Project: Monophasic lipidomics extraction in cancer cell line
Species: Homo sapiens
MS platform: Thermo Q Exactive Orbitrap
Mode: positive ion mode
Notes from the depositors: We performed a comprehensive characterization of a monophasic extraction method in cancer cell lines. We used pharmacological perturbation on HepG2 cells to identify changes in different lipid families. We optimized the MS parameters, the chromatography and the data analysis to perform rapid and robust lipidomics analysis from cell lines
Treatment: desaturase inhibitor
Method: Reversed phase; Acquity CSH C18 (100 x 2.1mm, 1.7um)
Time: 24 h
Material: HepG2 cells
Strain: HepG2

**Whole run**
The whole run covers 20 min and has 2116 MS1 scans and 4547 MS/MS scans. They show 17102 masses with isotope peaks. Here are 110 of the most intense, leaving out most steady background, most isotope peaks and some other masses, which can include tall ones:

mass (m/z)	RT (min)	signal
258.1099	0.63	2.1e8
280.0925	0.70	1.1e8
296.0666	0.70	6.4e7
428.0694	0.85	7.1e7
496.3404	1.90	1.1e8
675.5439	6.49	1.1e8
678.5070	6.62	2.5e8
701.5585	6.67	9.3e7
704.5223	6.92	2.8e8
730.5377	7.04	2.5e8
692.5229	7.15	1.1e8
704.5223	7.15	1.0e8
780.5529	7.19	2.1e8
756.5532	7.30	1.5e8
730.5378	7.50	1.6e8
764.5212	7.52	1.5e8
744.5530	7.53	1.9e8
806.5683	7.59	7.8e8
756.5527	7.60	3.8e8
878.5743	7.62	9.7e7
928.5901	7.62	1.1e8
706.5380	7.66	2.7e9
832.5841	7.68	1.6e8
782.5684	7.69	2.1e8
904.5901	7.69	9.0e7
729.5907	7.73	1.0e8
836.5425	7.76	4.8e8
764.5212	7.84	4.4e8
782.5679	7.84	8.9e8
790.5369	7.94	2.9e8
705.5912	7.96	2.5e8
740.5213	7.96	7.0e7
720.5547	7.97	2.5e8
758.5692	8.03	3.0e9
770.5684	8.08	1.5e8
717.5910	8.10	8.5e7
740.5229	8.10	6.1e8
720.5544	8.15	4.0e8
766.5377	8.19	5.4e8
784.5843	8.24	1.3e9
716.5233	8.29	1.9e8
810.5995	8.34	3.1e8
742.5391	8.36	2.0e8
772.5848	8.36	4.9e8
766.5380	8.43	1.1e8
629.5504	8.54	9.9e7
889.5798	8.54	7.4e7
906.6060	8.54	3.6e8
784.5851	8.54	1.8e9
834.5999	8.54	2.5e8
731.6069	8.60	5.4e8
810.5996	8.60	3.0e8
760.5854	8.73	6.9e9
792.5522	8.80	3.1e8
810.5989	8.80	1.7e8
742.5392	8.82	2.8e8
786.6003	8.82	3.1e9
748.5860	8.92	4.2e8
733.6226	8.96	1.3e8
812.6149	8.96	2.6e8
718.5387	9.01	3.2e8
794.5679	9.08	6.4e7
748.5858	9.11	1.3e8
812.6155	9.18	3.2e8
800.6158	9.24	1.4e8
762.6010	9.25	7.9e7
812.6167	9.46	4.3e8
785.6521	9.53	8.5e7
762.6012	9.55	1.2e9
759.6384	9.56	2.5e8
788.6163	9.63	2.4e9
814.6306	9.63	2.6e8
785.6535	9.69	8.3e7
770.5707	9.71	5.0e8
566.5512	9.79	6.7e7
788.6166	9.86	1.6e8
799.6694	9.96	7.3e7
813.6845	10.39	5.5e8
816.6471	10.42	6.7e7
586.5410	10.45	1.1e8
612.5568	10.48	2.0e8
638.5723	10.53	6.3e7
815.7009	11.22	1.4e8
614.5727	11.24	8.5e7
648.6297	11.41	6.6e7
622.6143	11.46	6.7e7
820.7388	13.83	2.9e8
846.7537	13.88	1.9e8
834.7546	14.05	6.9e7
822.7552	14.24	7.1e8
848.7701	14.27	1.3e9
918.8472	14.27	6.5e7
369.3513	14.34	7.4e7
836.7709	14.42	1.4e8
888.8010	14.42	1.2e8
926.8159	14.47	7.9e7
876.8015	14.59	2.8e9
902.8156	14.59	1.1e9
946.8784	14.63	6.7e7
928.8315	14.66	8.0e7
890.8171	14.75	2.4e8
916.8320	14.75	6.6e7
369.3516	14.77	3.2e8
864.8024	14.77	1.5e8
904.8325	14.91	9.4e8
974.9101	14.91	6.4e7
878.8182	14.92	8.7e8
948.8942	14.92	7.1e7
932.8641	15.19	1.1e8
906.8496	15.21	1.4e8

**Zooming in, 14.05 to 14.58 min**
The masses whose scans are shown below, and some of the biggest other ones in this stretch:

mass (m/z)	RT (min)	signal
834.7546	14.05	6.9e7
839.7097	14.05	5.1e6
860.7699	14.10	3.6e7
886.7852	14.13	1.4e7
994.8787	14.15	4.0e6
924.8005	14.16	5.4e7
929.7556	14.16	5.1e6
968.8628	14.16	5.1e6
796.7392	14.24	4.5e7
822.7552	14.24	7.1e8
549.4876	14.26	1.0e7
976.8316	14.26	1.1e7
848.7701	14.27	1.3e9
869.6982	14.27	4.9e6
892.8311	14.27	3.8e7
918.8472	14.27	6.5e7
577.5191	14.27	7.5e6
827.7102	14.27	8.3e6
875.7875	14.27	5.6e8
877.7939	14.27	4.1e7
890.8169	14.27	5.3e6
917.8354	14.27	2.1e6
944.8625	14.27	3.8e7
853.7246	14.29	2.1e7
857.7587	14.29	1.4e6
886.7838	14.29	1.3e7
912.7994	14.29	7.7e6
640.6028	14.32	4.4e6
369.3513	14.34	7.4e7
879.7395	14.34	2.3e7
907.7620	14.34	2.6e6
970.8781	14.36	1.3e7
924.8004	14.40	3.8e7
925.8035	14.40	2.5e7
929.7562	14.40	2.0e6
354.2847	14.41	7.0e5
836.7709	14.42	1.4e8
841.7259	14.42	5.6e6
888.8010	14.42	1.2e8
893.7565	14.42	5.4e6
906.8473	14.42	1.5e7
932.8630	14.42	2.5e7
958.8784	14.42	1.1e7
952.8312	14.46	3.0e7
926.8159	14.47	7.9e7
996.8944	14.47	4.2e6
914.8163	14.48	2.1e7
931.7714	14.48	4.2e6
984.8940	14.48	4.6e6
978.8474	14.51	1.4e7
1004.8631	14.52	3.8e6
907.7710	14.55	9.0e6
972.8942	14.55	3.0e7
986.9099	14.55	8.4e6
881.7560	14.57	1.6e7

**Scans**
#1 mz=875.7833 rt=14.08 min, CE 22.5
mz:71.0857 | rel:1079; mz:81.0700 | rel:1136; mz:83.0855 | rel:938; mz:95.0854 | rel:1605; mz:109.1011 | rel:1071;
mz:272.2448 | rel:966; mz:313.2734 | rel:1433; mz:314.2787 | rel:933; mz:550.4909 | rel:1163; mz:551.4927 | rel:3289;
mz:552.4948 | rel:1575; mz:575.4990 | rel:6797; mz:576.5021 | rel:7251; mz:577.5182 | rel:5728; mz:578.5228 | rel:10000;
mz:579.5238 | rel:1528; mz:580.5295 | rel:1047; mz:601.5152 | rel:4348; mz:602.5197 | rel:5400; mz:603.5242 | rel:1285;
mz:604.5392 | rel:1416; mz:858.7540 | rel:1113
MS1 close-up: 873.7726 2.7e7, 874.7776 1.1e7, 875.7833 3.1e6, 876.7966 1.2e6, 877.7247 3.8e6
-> Ion formula probably C54H103N2O6+. Another ion of the same compound would help confirm this.
Peak formulas, by exact mass:
  858.7540 = C54H100NO6+ loss of NH3
  575.4990 = C32H67N2O6+
  313.2734 = C19H37O3+
  109.1011 = C8H13+
  95.0854 = C7H11+
  83.0855 = C6H11+
  81.0700 = C6H9+
  71.0857 = C5H11+

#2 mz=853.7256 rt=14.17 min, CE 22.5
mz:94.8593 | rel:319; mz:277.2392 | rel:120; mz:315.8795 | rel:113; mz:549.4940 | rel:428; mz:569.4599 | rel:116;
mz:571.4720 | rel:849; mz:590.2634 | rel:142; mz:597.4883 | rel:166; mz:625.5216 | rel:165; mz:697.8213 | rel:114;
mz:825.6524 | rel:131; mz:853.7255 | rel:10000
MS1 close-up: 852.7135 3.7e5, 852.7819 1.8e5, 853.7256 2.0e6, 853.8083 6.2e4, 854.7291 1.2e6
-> Ion formula C53H98NaO6+; adduct and structure open. Another ion of the same compound would help confirm this.

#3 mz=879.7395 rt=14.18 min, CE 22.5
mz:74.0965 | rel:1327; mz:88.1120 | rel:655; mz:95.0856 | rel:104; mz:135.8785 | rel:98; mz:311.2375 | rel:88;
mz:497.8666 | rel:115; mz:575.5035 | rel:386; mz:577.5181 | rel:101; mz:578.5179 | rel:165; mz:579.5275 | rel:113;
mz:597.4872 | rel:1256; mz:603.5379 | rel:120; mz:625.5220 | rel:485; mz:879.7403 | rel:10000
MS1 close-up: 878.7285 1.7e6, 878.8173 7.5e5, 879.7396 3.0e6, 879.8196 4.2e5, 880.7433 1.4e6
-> Ion formula C55H100NaO6+; adduct and structure open. This scan alone may not settle the call.

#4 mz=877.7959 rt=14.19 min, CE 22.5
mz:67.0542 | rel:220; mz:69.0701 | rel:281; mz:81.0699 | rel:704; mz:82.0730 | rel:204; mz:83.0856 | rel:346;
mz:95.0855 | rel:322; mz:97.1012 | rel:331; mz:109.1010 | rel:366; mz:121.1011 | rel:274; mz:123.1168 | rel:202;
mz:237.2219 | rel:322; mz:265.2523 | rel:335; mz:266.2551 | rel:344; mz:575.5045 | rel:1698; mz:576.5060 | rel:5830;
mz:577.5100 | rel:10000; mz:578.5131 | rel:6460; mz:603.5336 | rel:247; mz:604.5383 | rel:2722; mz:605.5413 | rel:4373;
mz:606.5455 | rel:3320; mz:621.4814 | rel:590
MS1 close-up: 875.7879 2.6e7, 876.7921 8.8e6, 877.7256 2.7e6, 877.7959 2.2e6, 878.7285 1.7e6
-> Ion formula C54H105N2O6+; adduct and structure open. Another ion of the same compound would help confirm this. The spectrum may be mixed.
Peak formulas, by exact mass:
  606.5455 = C38H72NO4+
  578.5131 = C36H68NO4+
  575.5045 = C37H67O4+
  81.0699 = C6H9+

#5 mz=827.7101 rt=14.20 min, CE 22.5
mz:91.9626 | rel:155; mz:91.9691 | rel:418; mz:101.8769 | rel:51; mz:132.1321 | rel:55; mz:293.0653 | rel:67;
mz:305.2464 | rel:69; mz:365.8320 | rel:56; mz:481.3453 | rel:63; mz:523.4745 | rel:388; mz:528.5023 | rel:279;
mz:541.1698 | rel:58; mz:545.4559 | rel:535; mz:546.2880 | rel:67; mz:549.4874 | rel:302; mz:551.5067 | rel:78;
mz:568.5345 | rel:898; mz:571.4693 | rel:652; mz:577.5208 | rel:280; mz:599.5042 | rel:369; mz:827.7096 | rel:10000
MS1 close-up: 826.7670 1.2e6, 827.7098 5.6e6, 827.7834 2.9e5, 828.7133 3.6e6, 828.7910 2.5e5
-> Ion formula probably C51H96NaO6+. This scan alone may not settle the call.
Peak formulas, by exact mass:
  827.7096 = C51H96NaO6+ (precursor)
  599.5042 = C37H68NaO4+
  577.5208 = C37H69O4+
  571.4693 = C35H64NaO4+
  523.4745 = C33H63O4+

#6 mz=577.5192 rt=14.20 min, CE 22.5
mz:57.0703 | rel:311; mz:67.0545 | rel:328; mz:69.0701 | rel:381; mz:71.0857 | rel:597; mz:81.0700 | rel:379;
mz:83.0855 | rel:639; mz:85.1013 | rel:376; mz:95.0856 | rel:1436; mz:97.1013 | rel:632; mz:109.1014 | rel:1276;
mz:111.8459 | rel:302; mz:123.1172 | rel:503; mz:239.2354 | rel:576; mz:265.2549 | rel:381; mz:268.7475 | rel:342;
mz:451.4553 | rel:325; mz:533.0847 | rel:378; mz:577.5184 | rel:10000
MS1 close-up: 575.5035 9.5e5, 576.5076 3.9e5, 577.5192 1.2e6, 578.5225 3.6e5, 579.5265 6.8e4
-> Ion formula C37H69O4+; adduct and structure open.
Peak formulas, by exact mass:
  577.5184 = C37H69O4+ (precursor)
  239.2354 = C16H31O+
  123.1172 = C9H15+
  109.1014 = C8H13+
  97.1013 = C7H13+
  95.0856 = C7H11+
  85.1013 = C6H13+
  83.0855 = C6H11+
  81.0700 = C6H9+
  71.0857 = C5H11+
  69.0701 = C5H9+
  67.0545 = C5H7+
  57.0703 = C4H9+

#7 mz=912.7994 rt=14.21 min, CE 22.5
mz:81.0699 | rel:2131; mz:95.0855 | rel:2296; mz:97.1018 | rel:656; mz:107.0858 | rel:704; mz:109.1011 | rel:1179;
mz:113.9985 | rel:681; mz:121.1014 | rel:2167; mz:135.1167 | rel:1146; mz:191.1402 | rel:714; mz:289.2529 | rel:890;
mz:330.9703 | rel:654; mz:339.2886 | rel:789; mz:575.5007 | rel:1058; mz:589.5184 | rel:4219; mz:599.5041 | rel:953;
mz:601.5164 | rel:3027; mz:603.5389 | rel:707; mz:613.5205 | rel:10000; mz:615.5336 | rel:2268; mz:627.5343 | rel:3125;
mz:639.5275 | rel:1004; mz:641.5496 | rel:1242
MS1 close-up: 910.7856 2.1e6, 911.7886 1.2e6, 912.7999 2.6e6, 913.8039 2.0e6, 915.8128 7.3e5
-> Ion formula probably C58H106NO6+.
Peak formulas, by exact mass:
  641.5496 = C42H73O4+
  627.5343 = C41H71O4+
  615.5336 = C40H71O4+
  613.5205 = C40H69O4+
  601.5164 = C39H69O4+
  599.5041 = C39H67O4+
  589.5184 = C38H69O4+
  575.5007 = C37H67O4+
  339.2886 = C21H39O3+
  289.2529 = C20H33O+
  135.1167 = C10H15+
  121.1014 = C9H13+
  109.1011 = C8H13+
  107.0858 = C8H11+
  97.1018 = C7H13+
  95.0855 = C7H11+
  81.0699 = C6H9+

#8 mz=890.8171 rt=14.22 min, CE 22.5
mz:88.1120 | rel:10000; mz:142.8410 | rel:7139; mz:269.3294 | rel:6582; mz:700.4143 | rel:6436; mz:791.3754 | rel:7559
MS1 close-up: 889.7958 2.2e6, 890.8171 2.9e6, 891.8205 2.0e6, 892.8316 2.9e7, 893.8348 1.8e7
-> Ion formula C56H108NO6+; adduct and structure open. Much of the strong signal is not assigned to this ion.

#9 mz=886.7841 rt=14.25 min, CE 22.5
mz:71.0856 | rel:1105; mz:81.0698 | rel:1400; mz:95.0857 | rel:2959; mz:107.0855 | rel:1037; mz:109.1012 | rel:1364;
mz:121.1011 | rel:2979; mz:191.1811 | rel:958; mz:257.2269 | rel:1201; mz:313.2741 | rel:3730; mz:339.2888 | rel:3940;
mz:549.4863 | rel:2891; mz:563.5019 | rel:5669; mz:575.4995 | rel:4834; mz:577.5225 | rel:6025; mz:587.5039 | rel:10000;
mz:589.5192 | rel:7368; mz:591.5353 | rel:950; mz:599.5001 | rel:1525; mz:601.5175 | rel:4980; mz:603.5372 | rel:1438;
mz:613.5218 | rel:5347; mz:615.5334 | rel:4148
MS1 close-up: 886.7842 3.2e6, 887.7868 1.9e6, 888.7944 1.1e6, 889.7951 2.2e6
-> [M+NH4]+ of TG 53:4, C56H100O6 (rule-based lipid annotation).
Peak formulas, by exact mass:
  615.5334 = C40H71O4+
  613.5218 = C40H69O4+
  603.5372 = C39H71O4+
  601.5175 = C39H69O4+
  599.5001 = C39H67O4+
  591.5353 = C38H71O4+
  589.5192 = C38H69O4+
  587.5039 = C38H67O4+
  563.5019 = C36H67O4+
  549.4863 = C35H65O4+
  339.2888 = C21H39O3+
  313.2741 = C19H37O3+
  257.2269 = C19H29+
  121.1011 = C9H13+
  109.1012 = C8H13+
  107.0855 = C8H11+
  95.0857 = C7H11+
  81.0698 = C6H9+
  71.0856 = C5H11+

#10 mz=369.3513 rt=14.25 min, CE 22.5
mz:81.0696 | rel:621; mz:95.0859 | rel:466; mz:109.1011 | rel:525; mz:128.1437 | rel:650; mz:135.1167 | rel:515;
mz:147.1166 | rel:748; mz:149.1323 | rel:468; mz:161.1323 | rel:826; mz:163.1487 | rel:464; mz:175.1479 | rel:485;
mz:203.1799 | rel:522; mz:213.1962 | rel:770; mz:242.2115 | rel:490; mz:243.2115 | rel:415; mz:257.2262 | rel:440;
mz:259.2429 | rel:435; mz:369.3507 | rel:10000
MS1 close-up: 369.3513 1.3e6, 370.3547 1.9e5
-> Tentatively Cholesterol, CC(C)CCCC(C)C1CCC2C3CC=C4CC(O)CCC4(C)C3CCC12C or a related isomer (C27H46O, [M+H-H2O]+).
Peak formulas, by exact mass:
  369.3507 = C27H45+ (precursor)
  259.2429 = C19H31+
  257.2262 = C19H29+
  243.2115 = C18H27+
  203.1799 = C15H23+
  175.1479 = C13H19+
  163.1487 = C12H19+
  161.1323 = C12H17+
  149.1323 = C11H17+
  147.1166 = C11H15+
  135.1167 = C10H15+
  109.1011 = C8H13+
  95.0859 = C7H11+
  81.0696 = C6H9+
Candidates, with the chance of each:
  Cholesterol, CC(C)CCCC(C)C1CCC2C3CC=C4CC(O)CCC4(C)C3CCC12C as [M+H-H2O]+: 0.12
  5-beta-cholestan-3-beta,6-beta-diol, CC(C)CCCC(C)C1CCC2C3CC(O)C4CC(O)CCC4(C)C3CCC12C as [M+H-2H2O]+: 0.07
  5alpha-Hydroxycholesterol, CC(C)CCCC(C)C1CCC2C3CCC4(O)CC(O)CCC4(C)C3CCC12C as [M+H-2H2O]+: 0.05
  CCCCCCC(C)C1CCC2C3CC=C4CC(O)CCC4(C)C3CCC12C as [M+H-H2O]+: 0.04
  5beta-cholestane-3alpha,7alpha-diol, CC(C)CCCC(C)C1CCC2C3C(O)CC4CC(O)CCC4(C)C3CCC12C as [M+H-2H2O]+: 0.04
  other: 0.68

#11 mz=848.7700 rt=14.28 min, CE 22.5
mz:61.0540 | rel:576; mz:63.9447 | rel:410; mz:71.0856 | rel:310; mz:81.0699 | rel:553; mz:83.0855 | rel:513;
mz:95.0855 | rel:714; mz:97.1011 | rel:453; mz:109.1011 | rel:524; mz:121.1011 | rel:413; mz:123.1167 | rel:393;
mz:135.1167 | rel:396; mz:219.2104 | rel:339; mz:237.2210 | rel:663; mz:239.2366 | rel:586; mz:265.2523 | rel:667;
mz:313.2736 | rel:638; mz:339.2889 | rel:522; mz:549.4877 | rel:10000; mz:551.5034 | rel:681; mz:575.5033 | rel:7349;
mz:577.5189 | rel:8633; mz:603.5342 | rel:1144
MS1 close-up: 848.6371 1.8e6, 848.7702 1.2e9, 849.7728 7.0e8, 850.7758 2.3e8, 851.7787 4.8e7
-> Appears at about the same time as scan 2, and together they fit one molecule, C53H98O6, as [M+Na]+ there and [M+NH4]+ here. triacylglycerol; TG 50:2; C53H98O6; [M+NH4]+.
Peak formulas, by exact mass:
  603.5342 = C39H71O4+
  577.5189 = C37H69O4+
  575.5033 = C37H67O4+
  551.5034 = C35H67O4+
  549.4877 = C35H65O4+
  339.2889 = C21H39O3+
  313.2736 = C19H37O3+
  265.2523 = C18H33O+
  239.2366 = C16H31O+
  237.2210 = C16H29O+
  121.1011 = C9H13+
  109.1011 = C8H13+
  97.1011 = C7H13+
  95.0855 = C7H11+
  83.0855 = C6H11+
  81.0699 = C6H9+

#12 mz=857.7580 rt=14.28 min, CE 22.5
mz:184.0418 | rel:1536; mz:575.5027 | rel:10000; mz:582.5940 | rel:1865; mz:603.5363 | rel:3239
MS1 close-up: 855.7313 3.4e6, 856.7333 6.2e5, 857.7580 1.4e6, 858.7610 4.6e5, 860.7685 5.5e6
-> Ion C55H101O6+, likely [M+H]+ of C55H100O6; structure open.
Peak formulas, by exact mass:
  603.5363 = C39H71O4+
  575.5027 = C37H67O4+

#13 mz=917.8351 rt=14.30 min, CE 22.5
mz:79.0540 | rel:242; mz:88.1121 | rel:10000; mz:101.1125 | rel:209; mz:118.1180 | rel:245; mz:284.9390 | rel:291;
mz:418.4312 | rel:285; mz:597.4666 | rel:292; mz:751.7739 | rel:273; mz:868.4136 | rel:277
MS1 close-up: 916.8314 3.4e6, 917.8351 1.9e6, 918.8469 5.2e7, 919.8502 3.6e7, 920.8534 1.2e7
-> Ion formula probably C58H110NO6+. The selected precursor is its M+1 isotope peak.

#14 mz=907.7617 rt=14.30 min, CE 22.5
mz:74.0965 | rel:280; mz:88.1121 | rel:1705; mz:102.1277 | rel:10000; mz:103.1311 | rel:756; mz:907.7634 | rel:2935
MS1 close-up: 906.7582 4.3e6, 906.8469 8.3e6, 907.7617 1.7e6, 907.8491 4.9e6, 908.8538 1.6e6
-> Ion formula probably C57H102NaO6+. The selected precursor is its M+2 isotope peak. The spectrum may be mixed.

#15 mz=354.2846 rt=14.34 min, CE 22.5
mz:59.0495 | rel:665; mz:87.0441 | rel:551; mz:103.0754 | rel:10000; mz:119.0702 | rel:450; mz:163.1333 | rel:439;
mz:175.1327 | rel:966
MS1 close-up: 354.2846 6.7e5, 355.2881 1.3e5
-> Ion C17H40NO6+, likely [M+NH4]+ of C17H36O6; structure open. Likely class: Organooxygen compounds.
Peak formulas, by exact mass:
  175.1327 = C9H19O3+
  163.1333 = C8H19O3+
  119.0702 = C5H11O3+
  103.0754 = C5H11O2+
  87.0441 = C4H7O2+
  59.0495 = C3H7O+
Candidates for C17H36O6 [M+NH4]+, with the chance of each:
  CCCCOCCOCCOCOCCOCCOCCCC: 0.24
  other: 0.76

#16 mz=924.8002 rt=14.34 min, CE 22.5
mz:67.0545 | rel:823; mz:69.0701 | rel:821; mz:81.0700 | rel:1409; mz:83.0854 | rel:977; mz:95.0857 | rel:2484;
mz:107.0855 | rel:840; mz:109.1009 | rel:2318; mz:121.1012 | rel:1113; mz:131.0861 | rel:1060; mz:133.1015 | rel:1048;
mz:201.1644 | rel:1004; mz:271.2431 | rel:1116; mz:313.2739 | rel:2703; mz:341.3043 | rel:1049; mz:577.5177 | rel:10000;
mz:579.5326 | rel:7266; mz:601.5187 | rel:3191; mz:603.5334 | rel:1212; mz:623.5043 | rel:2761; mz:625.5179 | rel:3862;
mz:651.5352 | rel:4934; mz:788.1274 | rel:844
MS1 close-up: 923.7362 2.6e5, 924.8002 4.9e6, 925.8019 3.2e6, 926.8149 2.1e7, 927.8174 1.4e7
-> Level 3: TG 56:6 | C59H102O6 | [M+NH4]+. Only the total of carbons and double bonds is known.
Peak formulas, by exact mass:
  651.5352 = C43H71O4+
  625.5179 = C41H69O4+
  623.5043 = C41H67O4+
  603.5334 = C39H71O4+
  601.5187 = C39H69O4+
  579.5326 = C37H71O4+
  577.5177 = C37H69O4+
  341.3043 = C21H41O3+
  313.2739 = C19H37O3+
  271.2431 = C20H31+
  201.1644 = C15H21+
  133.1015 = C10H13+
  131.0861 = C10H11+
  121.1012 = C9H13+
  109.1009 = C8H13+
  107.0855 = C8H11+
  95.0857 = C7H11+
  83.0854 = C6H11+
  81.0700 = C6H9+
  69.0701 = C5H9+
  67.0545 = C5H7+

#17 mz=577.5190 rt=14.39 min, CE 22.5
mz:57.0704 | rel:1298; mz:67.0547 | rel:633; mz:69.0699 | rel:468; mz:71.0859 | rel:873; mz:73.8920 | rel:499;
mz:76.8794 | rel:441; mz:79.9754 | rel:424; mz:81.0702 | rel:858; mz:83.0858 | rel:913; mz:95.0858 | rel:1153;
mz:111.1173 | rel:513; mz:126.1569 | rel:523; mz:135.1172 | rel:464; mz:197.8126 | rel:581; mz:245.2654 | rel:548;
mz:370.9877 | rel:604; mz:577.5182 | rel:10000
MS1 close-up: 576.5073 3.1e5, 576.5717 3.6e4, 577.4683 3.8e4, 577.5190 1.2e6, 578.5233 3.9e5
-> Ion formula C37H69O4+; adduct and structure open.
Peak formulas, by exact mass:
  577.5182 = C37H69O4+ (precursor)
  135.1172 = C10H15+
  111.1173 = C8H15+
  95.0858 = C7H11+
  83.0858 = C6H11+
  81.0702 = C6H9+
  71.0859 = C5H11+
  69.0699 = C5H9+
  67.0547 = C5H7+
  57.0704 = C4H9+

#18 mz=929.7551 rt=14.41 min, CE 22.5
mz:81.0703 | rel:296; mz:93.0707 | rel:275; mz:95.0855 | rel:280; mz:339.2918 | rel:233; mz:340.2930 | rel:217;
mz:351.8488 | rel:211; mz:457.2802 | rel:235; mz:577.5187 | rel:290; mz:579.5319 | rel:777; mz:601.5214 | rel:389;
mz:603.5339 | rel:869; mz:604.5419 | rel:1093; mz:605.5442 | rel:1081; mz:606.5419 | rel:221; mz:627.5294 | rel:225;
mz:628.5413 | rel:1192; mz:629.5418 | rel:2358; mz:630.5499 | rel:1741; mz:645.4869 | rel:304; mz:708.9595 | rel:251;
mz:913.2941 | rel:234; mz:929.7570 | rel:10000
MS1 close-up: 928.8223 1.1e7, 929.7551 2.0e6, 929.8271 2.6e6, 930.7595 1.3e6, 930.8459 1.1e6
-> Elutes with scan 16, and together they fit one molecule, C59H102O6, as [M+NH4]+ there and [M+Na]+ here. So this ion is probably C59H102NaO6+.
Peak formulas, by exact mass:
  929.7570 = C59H102NaO6+ (precursor)
  645.4869 = C41H66NaO4+
  627.5294 = C39H72NaO4+
  605.5442 = C37H74NaO4+
  601.5214 = C39H69O4+
  95.0855 = C7H11+
  93.0707 = C7H9+
  81.0703 = C6H9+

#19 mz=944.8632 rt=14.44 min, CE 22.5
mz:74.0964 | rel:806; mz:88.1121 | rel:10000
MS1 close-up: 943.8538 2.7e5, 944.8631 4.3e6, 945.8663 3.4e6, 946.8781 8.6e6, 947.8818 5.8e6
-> Ion formula probably C60H114NO6+.

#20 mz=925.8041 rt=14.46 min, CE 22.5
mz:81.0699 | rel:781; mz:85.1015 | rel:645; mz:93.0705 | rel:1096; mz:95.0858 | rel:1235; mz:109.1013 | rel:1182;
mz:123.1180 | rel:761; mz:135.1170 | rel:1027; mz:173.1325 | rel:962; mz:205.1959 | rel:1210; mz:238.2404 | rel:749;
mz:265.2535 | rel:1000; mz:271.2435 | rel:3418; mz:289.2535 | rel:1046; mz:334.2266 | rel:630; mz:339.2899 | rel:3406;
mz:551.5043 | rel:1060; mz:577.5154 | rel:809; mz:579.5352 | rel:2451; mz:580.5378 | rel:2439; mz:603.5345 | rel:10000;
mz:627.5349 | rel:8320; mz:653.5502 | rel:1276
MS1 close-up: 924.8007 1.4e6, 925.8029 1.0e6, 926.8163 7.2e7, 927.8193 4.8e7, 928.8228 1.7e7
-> Ion formula probably C59H106NO6+.

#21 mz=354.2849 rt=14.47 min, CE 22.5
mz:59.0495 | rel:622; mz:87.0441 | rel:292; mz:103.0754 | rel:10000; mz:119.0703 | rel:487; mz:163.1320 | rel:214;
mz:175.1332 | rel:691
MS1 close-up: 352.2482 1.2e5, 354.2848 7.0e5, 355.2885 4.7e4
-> Ion C17H40NO6+, likely [M+NH4]+ of C17H36O6; structure open.
Peak formulas, by exact mass:
  175.1332 = C9H19O3+
  119.0703 = C5H11O3+
  103.0754 = C5H11O2+
  59.0495 = C3H7O+
Candidates for C17H36O6 [M+NH4]+, with the chance of each:
  CCCCOCCOCCOCOCCOCCOCCCC: 0.24
  other: 0.76

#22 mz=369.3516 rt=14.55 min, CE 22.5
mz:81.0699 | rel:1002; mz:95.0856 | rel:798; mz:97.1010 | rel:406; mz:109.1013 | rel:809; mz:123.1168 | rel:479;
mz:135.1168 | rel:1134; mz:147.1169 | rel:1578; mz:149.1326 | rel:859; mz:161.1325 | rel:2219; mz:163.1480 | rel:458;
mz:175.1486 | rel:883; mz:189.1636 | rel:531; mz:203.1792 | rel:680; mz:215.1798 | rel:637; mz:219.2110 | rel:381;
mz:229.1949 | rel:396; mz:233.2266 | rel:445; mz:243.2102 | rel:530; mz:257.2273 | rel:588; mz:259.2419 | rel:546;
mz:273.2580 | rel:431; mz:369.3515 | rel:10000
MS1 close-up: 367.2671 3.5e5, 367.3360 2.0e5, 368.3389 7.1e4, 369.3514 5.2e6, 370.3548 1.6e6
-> Ion formula C27H45+; adduct and structure open.
Peak formulas, by exact mass:
  369.3515 = C27H45+ (precursor)
  273.2580 = C20H33+ loss of C7H12
  259.2419 = C19H31+
  257.2273 = C19H29+
  243.2102 = C18H27+
  233.2266 = C17H29+
  229.1949 = C17H25+
  219.2110 = C16H27+
  215.1798 = C16H23+
  203.1792 = C15H23+
  189.1636 = C14H21+
  175.1486 = C13H19+
  163.1480 = C12H19+
  161.1325 = C12H17+
  149.1326 = C11H17+
  147.1169 = C11H15+
  135.1168 = C10H15+
  123.1168 = C9H15+
  109.1013 = C8H13+
  97.1010 = C7H13+
  95.0856 = C7H11+
  81.0699 = C6H9+

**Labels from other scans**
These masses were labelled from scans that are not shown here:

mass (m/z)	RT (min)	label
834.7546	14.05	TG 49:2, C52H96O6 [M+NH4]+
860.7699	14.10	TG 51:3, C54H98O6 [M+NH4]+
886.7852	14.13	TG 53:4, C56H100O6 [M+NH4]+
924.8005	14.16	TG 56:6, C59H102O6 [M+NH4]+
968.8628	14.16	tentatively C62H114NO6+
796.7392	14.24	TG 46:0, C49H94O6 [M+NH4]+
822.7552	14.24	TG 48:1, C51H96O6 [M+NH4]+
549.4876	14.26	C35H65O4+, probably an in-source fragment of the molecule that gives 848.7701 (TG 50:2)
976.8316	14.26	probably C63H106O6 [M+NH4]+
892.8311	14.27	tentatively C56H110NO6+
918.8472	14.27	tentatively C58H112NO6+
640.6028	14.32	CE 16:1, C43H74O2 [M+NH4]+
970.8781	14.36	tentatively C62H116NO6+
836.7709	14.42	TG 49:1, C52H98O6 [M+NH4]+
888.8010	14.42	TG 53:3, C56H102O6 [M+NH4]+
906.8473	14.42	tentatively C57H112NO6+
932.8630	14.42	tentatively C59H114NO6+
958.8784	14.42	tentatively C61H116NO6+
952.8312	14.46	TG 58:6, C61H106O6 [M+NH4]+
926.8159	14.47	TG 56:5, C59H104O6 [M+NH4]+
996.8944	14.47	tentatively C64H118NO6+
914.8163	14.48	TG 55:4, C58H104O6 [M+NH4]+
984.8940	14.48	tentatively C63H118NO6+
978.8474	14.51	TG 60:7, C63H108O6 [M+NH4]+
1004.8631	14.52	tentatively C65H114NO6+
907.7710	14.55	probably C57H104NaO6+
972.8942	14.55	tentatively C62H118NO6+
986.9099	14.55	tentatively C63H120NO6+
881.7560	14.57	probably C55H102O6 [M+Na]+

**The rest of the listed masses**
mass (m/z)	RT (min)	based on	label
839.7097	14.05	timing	probably [M+Na]+ of the molecule that gives 834.7546 (TG 49:2)
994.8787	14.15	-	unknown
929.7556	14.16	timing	probably [M+Na]+ of the molecule that gives 924.8005 (TG 56:6)
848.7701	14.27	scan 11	TG 50:2, C53H98O6 [M+NH4]+
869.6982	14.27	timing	probably [M+K]+ of the molecule that gives 848.7701 (TG 50:2)
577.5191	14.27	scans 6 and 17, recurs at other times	C37H69O4+ (perhaps background, or a peak's tail)
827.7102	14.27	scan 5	tentatively C51H96NaO6+
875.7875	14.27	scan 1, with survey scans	probably an isotope peak of 874.7847, and not the ion that its scan alone suggests
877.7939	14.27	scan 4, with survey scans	probably an isotope peak of 874.7847, and not the ion that its scan alone suggests
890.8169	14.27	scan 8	probably C56H108NO6+ (the spectrum may be mixed)
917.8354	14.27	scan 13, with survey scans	probably an isotope peak of 916.8313
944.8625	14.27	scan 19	tentatively C60H114NO6+
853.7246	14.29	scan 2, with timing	probably [M+Na]+ of the molecule that gives 848.7701 (TG 50:2)
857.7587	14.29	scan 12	probably C55H100O6 [M+H]+
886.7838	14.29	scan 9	TG 53:4, C56H100O6 [M+NH4]+
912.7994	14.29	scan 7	tentatively C58H106NO6+
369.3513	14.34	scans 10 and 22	tentatively Cholesterol or an isomer, C27H46O [M+H-H2O]+
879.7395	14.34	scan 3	probably C55H100NaO6+
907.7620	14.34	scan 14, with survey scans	probably an isotope peak of 905.7553
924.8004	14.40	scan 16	TG 56:6, C59H102O6 [M+NH4]+
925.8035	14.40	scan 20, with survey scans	probably an isotope peak of 924.8004
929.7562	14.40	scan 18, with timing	probably [M+Na]+ of the molecule that gives 924.8004 (TG 56:6)
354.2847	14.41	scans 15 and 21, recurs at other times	probably C17H36O6 [M+NH4]+ (perhaps background, or a peak's tail)
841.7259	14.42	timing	probably [M+Na]+ of the molecule that gives 836.7709 (TG 49:1)
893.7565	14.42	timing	probably [M+Na]+ of the molecule that gives 888.8010 (TG 53:3)
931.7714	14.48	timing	probably [M+Na]+ of the molecule that gives 926.8159 (TG 56:5)

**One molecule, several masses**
- At 14.05 min, 2 masses probably come from one molecule, TG 49:2 (C52H96O6): 834.7546 [M+NH4]+ and 839.7097 [M+Na]+.
- At 14.16 min, 2 masses probably come from one molecule, TG 56:6 (C59H102O6): 924.8005 [M+NH4]+ and 929.7556 [M+Na]+.
- At 14.27 min, 4 masses probably come from one molecule, TG 50:2 (C53H98O6): 848.7701 [M+NH4]+, 853.7246 [M+Na]+, 869.6982 [M+K]+ and 549.4876 fragment.
- At 14.40 min, 2 masses probably come from one molecule, TG 56:6 (C59H102O6): 924.8004 [M+NH4]+ and 929.7562 [M+Na]+.
- At 14.42 min, 2 masses probably come from one molecule, TG 49:1 (C52H98O6): 836.7709 [M+NH4]+ and 841.7259 [M+Na]+.
- At 14.42 min, 2 masses probably come from one molecule, TG 53:3 (C56H102O6): 888.8010 [M+NH4]+ and 893.7565 [M+Na]+.
- At 14.47 min, 2 masses probably come from one molecule, TG 56:5 (C59H104O6): 926.8159 [M+NH4]+ and 931.7714 [M+Na]+.